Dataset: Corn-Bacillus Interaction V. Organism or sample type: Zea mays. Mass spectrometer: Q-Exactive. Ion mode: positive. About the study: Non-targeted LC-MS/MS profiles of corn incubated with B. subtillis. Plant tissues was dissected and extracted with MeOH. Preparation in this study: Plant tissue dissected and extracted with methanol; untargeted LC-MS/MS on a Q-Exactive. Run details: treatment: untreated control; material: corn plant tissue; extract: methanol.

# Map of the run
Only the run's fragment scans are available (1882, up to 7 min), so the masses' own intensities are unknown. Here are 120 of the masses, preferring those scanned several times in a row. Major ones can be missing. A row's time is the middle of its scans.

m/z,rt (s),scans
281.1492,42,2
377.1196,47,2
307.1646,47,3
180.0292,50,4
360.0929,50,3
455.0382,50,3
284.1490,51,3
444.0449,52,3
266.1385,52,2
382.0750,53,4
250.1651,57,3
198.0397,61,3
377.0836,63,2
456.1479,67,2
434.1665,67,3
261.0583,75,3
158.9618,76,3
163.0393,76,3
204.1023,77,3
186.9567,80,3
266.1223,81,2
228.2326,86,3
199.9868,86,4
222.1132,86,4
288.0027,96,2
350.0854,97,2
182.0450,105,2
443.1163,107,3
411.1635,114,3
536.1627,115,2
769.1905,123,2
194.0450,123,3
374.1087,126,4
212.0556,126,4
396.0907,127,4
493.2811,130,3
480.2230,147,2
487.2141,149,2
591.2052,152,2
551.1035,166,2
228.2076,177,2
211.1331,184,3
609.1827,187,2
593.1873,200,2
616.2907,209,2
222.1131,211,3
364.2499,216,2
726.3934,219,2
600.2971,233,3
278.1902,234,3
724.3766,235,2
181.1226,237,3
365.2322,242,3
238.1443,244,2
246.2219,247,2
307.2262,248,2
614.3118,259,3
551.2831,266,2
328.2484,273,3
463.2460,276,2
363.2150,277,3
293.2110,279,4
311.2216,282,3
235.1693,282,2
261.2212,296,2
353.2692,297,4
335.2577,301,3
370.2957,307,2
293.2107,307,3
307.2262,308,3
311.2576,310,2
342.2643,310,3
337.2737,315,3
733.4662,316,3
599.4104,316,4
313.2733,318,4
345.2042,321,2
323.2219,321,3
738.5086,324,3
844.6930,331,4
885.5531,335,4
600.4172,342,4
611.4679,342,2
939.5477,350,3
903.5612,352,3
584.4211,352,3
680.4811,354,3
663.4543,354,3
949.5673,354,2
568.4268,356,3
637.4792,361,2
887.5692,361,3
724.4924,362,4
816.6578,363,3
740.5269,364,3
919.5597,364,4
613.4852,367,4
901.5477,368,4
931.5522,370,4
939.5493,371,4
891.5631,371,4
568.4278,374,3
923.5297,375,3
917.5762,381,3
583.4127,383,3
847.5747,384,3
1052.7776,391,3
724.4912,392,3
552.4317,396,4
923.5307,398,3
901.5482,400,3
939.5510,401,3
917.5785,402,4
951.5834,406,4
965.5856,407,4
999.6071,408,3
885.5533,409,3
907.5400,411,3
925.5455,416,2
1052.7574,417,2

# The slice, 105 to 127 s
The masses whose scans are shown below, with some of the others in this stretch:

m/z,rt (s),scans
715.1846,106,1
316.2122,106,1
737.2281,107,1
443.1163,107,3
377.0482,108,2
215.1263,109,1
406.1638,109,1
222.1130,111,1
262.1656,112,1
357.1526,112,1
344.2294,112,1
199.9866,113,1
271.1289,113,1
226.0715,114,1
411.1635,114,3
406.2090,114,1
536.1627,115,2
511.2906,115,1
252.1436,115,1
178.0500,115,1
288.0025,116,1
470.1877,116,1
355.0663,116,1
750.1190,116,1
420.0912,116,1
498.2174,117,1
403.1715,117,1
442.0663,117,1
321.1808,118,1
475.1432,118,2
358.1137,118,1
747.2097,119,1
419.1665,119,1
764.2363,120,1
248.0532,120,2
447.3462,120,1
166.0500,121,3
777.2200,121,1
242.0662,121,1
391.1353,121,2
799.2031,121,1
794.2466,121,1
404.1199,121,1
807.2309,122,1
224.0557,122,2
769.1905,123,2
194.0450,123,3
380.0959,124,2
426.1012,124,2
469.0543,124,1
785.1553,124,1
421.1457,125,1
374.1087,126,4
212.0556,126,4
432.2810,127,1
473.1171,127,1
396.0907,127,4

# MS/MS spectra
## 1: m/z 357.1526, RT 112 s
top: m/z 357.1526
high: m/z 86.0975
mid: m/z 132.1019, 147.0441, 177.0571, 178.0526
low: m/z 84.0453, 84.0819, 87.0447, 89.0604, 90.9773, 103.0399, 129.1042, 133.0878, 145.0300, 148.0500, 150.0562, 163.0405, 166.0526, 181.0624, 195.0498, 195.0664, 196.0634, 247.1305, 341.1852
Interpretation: Fragments with one fitting formula: 132.1019 C6H14NO2+, 103.0399 C4H7O3+, 89.0604 C4H9O2+, 87.0447 C4H7O2+. No confident formula. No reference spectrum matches.

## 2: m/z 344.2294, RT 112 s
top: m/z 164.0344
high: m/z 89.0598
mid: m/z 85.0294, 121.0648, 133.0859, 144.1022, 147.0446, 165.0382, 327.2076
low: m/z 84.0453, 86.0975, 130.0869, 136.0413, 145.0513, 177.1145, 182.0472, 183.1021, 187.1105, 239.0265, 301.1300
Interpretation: Composition C14H34NO8+; not identified further.

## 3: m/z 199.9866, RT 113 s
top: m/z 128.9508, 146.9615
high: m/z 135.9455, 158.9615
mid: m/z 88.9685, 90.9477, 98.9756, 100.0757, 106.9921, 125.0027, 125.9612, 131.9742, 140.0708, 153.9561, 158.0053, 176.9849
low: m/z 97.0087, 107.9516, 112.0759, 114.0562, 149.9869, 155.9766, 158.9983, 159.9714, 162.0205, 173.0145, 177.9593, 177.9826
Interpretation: Reads as inorganic or metal-containing ion.

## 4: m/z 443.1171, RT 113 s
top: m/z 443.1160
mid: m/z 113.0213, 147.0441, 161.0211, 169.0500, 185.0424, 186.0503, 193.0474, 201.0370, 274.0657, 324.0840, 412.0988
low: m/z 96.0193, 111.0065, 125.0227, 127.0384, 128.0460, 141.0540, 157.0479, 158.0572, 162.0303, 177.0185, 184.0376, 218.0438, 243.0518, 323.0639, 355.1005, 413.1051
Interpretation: Likely formula C17H24O12 ([M+Na]+, ion C17H24NaO12+).
Fragment ions:
- m/z 443.1160 C17H24NaO12+ precursor
- m/z 412.0988 C16H21NaO11+•
- m/z 355.1005 C14H20NaO9+ loss of C3H4O3
- m/z 324.0840 C15H16O8+•
- m/z 201.0370 C6H10NaO6+
- m/z 193.0474 C8H10NaO4+
- m/z 185.0424 C6H10NaO5+
- m/z 184.0376 C8H8O5+•
- m/z 177.0185 C9H5O4+
- m/z 169.0500 C8H9O4+
- m/z 162.0303 C9H6O3+•
- m/z 161.0211 C7H6NaO3+
- m/z 157.0479 C5H10NaO4+
- m/z 147.0441 C9H7O2+
- m/z 141.0540 C7H9O3+
- m/z 127.0384 C6H7O3+
- m/z 125.0227 C6H5O3+
- m/z 113.0213 C3H6NaO3+

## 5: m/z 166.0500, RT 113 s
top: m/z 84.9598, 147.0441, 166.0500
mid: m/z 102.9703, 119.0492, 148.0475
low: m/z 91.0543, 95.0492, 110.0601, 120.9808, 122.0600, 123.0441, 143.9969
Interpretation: Probably not a sample metabolite as such: calcium adduct ion, CaC3H11N4Na+.

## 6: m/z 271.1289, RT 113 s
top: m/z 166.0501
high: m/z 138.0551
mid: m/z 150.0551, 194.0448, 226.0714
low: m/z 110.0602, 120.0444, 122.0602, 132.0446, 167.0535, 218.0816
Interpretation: Ion formula probably C12H19N2O5+.
Ranked candidates for C12H15NO5 [M+NH4]+:
- 11% CCOC1Oc2cc(OC)ccc2N(OC)C1=O (in silico)
- 89% none of these
Fragment ions:
- m/z 226.0714 C10H12NO5+ loss of C2H7N
- m/z 218.0816 C12H12NO3+ loss of 2 H2O + NH3
- m/z 194.0448 C9H8NO4+
- m/z 166.0501 C8H8NO3+
- m/z 150.0551 C8H8NO2+
- m/z 138.0551 C7H8NO2+
- m/z 132.0446 C8H6NO+
- m/z 122.0602 C7H8NO+
- m/z 120.0444 C7H6NO+
- m/z 110.0602 C6H8NO+

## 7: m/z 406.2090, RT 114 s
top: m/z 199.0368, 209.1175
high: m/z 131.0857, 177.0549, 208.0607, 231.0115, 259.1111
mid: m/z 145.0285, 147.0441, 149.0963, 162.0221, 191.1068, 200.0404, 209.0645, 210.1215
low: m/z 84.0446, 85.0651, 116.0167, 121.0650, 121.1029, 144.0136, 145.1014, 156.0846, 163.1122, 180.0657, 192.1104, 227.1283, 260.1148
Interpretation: Composition C18H32NO9+; not identified further. Class: Fatty Acyls.
Fragment ions:
- m/z 227.1283 C12H19O4+
- m/z 209.1175 C12H17O3+
- m/z 208.0607 C10H10NO4+
- m/z 191.1068 C12H15O2+
- m/z 180.0657 C9H10NO3+
- m/z 177.0549 C10H9O3+
- m/z 163.1122 C11H15O+
- m/z 149.0963 C10H13O+
- m/z 147.0441 C9H7O2+
- m/z 145.1014 C11H13+
- m/z 145.0285 C9H5O2+
- m/z 131.0857 C10H11+
- m/z 121.0650 C8H9O+
- m/z 85.0651 C5H9O+

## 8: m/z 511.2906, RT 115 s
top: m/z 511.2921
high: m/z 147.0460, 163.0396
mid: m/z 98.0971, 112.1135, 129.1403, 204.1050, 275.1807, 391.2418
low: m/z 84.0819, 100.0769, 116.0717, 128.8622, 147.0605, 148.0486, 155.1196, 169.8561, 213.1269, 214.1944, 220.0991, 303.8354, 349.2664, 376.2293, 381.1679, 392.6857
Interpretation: Ion formula probably C28H39N4O5+. This scan alone may not settle the call.

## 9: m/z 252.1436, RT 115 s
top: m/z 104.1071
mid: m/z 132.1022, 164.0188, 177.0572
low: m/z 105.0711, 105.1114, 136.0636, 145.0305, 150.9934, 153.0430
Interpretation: Fragments with one fitting formula: 132.1022 C6H14NO2+, 104.1071 C5H14NO+. Often a marker: 104.1071 (choline); isomers are possible. Formula candidates: C10H22NO6+ 0.12. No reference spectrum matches.

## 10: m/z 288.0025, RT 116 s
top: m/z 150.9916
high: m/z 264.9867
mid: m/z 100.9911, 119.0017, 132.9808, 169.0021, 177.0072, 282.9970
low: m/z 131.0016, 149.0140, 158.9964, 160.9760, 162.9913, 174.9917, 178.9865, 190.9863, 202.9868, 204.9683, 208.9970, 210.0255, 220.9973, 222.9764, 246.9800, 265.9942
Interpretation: Probably not a sample metabolite as such: calcium adduct ion, CaC9H9N2O5Na+.

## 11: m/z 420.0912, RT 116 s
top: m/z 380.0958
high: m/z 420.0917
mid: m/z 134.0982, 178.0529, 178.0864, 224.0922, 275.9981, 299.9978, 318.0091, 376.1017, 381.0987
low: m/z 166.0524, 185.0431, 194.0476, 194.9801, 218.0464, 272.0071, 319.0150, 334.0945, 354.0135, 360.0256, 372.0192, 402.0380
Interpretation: Likely formula C17H19NO10 ([M+Na]+, ion C17H19NNaO10+). This scan alone may not settle the call.
Ranked candidates for C17H19NO10 [M+Na]+:
- 11% O=C(O)CC(=O)OCC1OC(OC2C(O)=Nc3ccccc32)C(O)C(O)C1O (in silico)
- 3% O=C(O)CC(=O)OCC1OC(Oc2cc3cc[nH]c3cc2O)C(O)C(O)C1O
- 86% none of these
Fragment ions:
- m/z 420.0917 C17H19NNaO10+ precursor
- m/z 376.1017 C16H19NNaO8+ loss of CO2
- m/z 275.9981 C8H6NO10+
- m/z 224.0922 C11H14NO4+
- m/z 185.0431 C6H10NaO5+
- m/z 178.0864 C10H12NO2+

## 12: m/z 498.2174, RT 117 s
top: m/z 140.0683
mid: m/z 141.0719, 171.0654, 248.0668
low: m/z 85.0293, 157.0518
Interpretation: Ion formula probably C20H36NO13+. This scan alone may not settle the call. Much of the strong signal is not assigned to this ion.

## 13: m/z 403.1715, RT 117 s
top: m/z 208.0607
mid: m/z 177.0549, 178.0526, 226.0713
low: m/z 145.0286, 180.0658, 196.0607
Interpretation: Likely formula C17H23NO9 ([M+NH4]+, ion C17H27N2O9+).
Fragment ions:
- m/z 226.0713 C10H12NO5+
- m/z 208.0607 C10H10NO4+
- m/z 196.0607 C9H10NO4+
- m/z 180.0658 C9H10NO3+
- m/z 177.0549 C10H9O3+
- m/z 145.0286 C9H5O2+

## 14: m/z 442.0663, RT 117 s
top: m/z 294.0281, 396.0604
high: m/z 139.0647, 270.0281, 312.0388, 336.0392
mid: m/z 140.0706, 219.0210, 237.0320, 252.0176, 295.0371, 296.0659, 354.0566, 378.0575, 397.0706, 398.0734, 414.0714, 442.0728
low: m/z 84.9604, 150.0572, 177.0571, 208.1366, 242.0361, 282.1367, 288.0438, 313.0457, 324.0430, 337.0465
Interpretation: Neutral losses: CO to 414.0714, CH2O2 to 396.0604. No confident formula. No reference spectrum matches.

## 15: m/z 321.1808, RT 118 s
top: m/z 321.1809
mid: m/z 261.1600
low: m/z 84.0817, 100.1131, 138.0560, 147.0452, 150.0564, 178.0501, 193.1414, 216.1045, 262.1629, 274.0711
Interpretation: Neutral losses: C2H4O2 to 261.1600. Formula candidates: C17H25N2O4+ 0.13. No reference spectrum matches.

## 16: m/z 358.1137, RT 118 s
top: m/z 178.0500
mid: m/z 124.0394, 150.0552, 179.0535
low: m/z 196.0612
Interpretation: [M+H]+ of C15H19NO9; probably HMBOA + O-Hex, COc1ccc2c(c1)OC(OC1OC(CO)C(O)C(O)C1O)C(=O)N2 or a near isomer.
Fragment ions:
- m/z 196.0612 C9H10NO4+
- m/z 178.0500 C9H8NO3+
- m/z 150.0552 C8H8NO2+
- m/z 124.0394 C6H6NO2+

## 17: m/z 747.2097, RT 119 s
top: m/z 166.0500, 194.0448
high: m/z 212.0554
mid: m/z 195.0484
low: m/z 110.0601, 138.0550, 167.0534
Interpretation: Ion formula probably C30H39N2O20+. Class: Organooxygen compounds.
Fragment ions:
- m/z 212.0554 C9H10NO5+
- m/z 194.0448 C9H8NO4+
- m/z 166.0500 C8H8NO3+
- m/z 138.0550 C7H8NO2+
- m/z 110.0601 C6H8NO+

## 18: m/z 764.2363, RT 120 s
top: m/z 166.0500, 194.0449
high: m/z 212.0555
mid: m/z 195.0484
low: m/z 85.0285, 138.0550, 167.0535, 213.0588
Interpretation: Ion formula probably C30H42N3O20+. This ion alone may not settle the call.
Fragment ions:
- m/z 212.0555 C9H10NO5+
- m/z 194.0449 C9H8NO4+
- m/z 166.0500 C8H8NO3+
- m/z 138.0550 C7H8NO2+
- m/z 85.0285 C4H5O2+

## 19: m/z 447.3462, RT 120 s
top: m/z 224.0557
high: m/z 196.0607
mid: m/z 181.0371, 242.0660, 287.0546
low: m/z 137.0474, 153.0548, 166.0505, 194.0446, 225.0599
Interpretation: Ion formula probably C28H47O4+. This scan alone may not settle the call. Much of the strong signal is not assigned to this ion.

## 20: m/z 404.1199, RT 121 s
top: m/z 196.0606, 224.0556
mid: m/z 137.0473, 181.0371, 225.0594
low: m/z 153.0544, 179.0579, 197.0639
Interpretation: [M+H]+ of C16H21NO11; a weak lead is COc1ccc2c(c1OC)OC(OC1OC(CO)C(O)C(O)C1O)C(=O)N2O or something close to it. Class: Organooxygen compounds.
Fragment ions:
- m/z 224.0556 C10H10NO5+
- m/z 196.0606 C9H10NO4+
- m/z 181.0371 C8H7NO4+•
- m/z 153.0544 C8H9O3+
- m/z 137.0473 C7H7NO2+•

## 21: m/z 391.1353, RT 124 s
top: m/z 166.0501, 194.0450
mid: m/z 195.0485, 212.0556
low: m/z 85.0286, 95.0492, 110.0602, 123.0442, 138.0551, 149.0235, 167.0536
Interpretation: [M+NH4]+ of C15H19NO10: DIMBOA + O-Hex, COc1ccc2c(c1)OC(OC1OC(CO)C(O)C(O)C1O)C(=O)N2O, or an isomer much like it. Class: Organooxygen compounds.
Fragment ions:
- m/z 212.0556 C9H10NO5+
- m/z 194.0450 C9H8NO4+
- m/z 166.0501 C8H8NO3+
- m/z 149.0235 C8H5O3+
- m/z 138.0551 C7H8NO2+
- m/z 123.0442 C7H7O2+
- m/z 110.0602 C6H8NO+
- m/z 95.0492 C6H7O+
- m/z 85.0286 C4H5O2+

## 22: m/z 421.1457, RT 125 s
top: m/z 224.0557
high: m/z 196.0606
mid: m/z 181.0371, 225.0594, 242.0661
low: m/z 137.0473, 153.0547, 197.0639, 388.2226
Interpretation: Comes out with scan 20, and the two masses fit one molecule, C16H21NO11, as [M+H]+ there and [M+NH4]+ here. [M+NH4]+ of C16H21NO11; probably COc1ccc2c(c1OC)OC(OC1OC(CO)C(O)C(O)C1O)C(=O)N2O or a near isomer. Class: Organooxygen compounds.
Fragment ions:
- m/z 242.0661 C10H12NO6+
- m/z 224.0557 C10H10NO5+
- m/z 196.0606 C9H10NO4+
- m/z 181.0371 C8H7NO4+•
- m/z 153.0547 C8H9O3+

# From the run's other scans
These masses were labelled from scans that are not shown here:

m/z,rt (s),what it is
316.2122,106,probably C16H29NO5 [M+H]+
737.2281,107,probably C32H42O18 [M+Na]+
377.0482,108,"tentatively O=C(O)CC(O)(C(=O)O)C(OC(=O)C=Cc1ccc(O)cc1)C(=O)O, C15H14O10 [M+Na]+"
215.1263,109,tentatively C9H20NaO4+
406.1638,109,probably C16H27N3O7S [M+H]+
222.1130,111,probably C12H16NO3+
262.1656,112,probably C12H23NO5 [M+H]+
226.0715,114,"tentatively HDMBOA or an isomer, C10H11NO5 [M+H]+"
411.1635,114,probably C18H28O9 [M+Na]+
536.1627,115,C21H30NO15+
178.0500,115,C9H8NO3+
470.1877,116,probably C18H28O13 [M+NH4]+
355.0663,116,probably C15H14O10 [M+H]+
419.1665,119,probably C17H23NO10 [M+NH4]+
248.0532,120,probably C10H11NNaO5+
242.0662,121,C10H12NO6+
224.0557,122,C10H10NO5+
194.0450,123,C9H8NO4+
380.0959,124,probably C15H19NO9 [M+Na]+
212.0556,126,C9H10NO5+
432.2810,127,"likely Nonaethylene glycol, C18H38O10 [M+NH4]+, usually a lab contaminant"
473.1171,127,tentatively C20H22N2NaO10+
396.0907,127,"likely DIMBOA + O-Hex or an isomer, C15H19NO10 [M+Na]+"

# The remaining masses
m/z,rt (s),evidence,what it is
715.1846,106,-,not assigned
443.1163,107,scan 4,probably C17H24O12 [M+Na]+
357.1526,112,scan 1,not assigned
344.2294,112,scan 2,probably C14H34NO8+
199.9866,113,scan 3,probably an inorganic or metal-containing ion
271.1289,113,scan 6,tentatively C12H19N2O5+
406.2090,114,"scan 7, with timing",probably [M+NH4]+ of the molecule that gives 411.1635 (C18H28O9)
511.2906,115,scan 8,tentatively C28H39N4O5+
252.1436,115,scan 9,not assigned
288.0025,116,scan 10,probably a calcium adduct ion
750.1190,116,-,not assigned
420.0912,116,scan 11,probably C17H19NO10 [M+Na]+
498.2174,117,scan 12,tentatively C20H36NO13+ (the spectrum may be mixed)
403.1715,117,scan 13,probably C17H23NO9 [M+NH4]+
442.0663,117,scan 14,not assigned
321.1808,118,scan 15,not assigned
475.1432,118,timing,probably [M+Na]+ of the molecule that gives 470.1877 (C18H28O13)
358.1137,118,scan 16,"likely HMBOA + O-Hex or an isomer, C15H19NO9 [M+H]+"
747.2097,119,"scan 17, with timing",probably [2M+H]+ of the molecule that gives 391.1353 (DIMBOA + O-Hex or an isomer)
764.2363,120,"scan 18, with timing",probably [2M+NH4]+ of the molecule that gives 391.1353 (DIMBOA + O-Hex or an isomer)
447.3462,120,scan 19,tentatively C28H47O4+ (the spectrum may be mixed)
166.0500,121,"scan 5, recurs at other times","probably a calcium adduct ion (perhaps background, or a peak's tail)"
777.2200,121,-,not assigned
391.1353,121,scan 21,"DIMBOA + O-Hex or an isomer, C15H19NO10 [M+NH4]+"
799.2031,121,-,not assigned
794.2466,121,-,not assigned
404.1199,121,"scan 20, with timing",probably [M+H]+ of the molecule that gives 421.1457 (C16H21NO11)
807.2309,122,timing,probably [2M+H]+ of the molecule that gives 421.1457 (C16H21NO11)
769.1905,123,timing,probably [2M+Na]+ of the molecule that gives 391.1353 (DIMBOA + O-Hex or an isomer)
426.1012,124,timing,probably [M+Na]+ of the molecule that gives 421.1457 (C16H21NO11)
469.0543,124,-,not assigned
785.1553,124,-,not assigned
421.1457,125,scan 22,"likely COc1ccc2c(c1OC)OC(OC1OC(CO)C(O)C(O)C1O)C(=O)N2O or an isomer, C16H21NO11 [M+NH4]+"
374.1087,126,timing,probably [M+H]+ of the molecule that gives 391.1353 (DIMBOA + O-Hex or an isomer)

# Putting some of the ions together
- At 114 s, 2 masses probably come from one molecule, C18H28O9: 411.1635 [M+Na]+ and 406.2090 [M+NH4]+.
- At 116 s, 2 masses probably come from one molecule, C18H28O13: 470.1877 [M+NH4]+ and 475.1432 [M+Na]+.
- At 121 s, 5 masses probably come from one molecule, DIMBOA + O-Hex or an isomer (C15H19NO10): 391.1353 [M+NH4]+, 374.1087 [M+H]+, 747.2097 [2M+H]+, 769.1905 [2M+Na]+ and 764.2363 [2M+NH4]+.
- At 125 s, 4 masses probably come from one molecule, likely COc1ccc2c(c1OC)OC(OC1OC(CO)C(O)C(O)C1O)C(=O)N2O or an isomer (C16H21NO11): 421.1457 [M+NH4]+, 404.1199 [M+H]+, 426.1012 [M+Na]+ and 807.2309 [2M+H]+.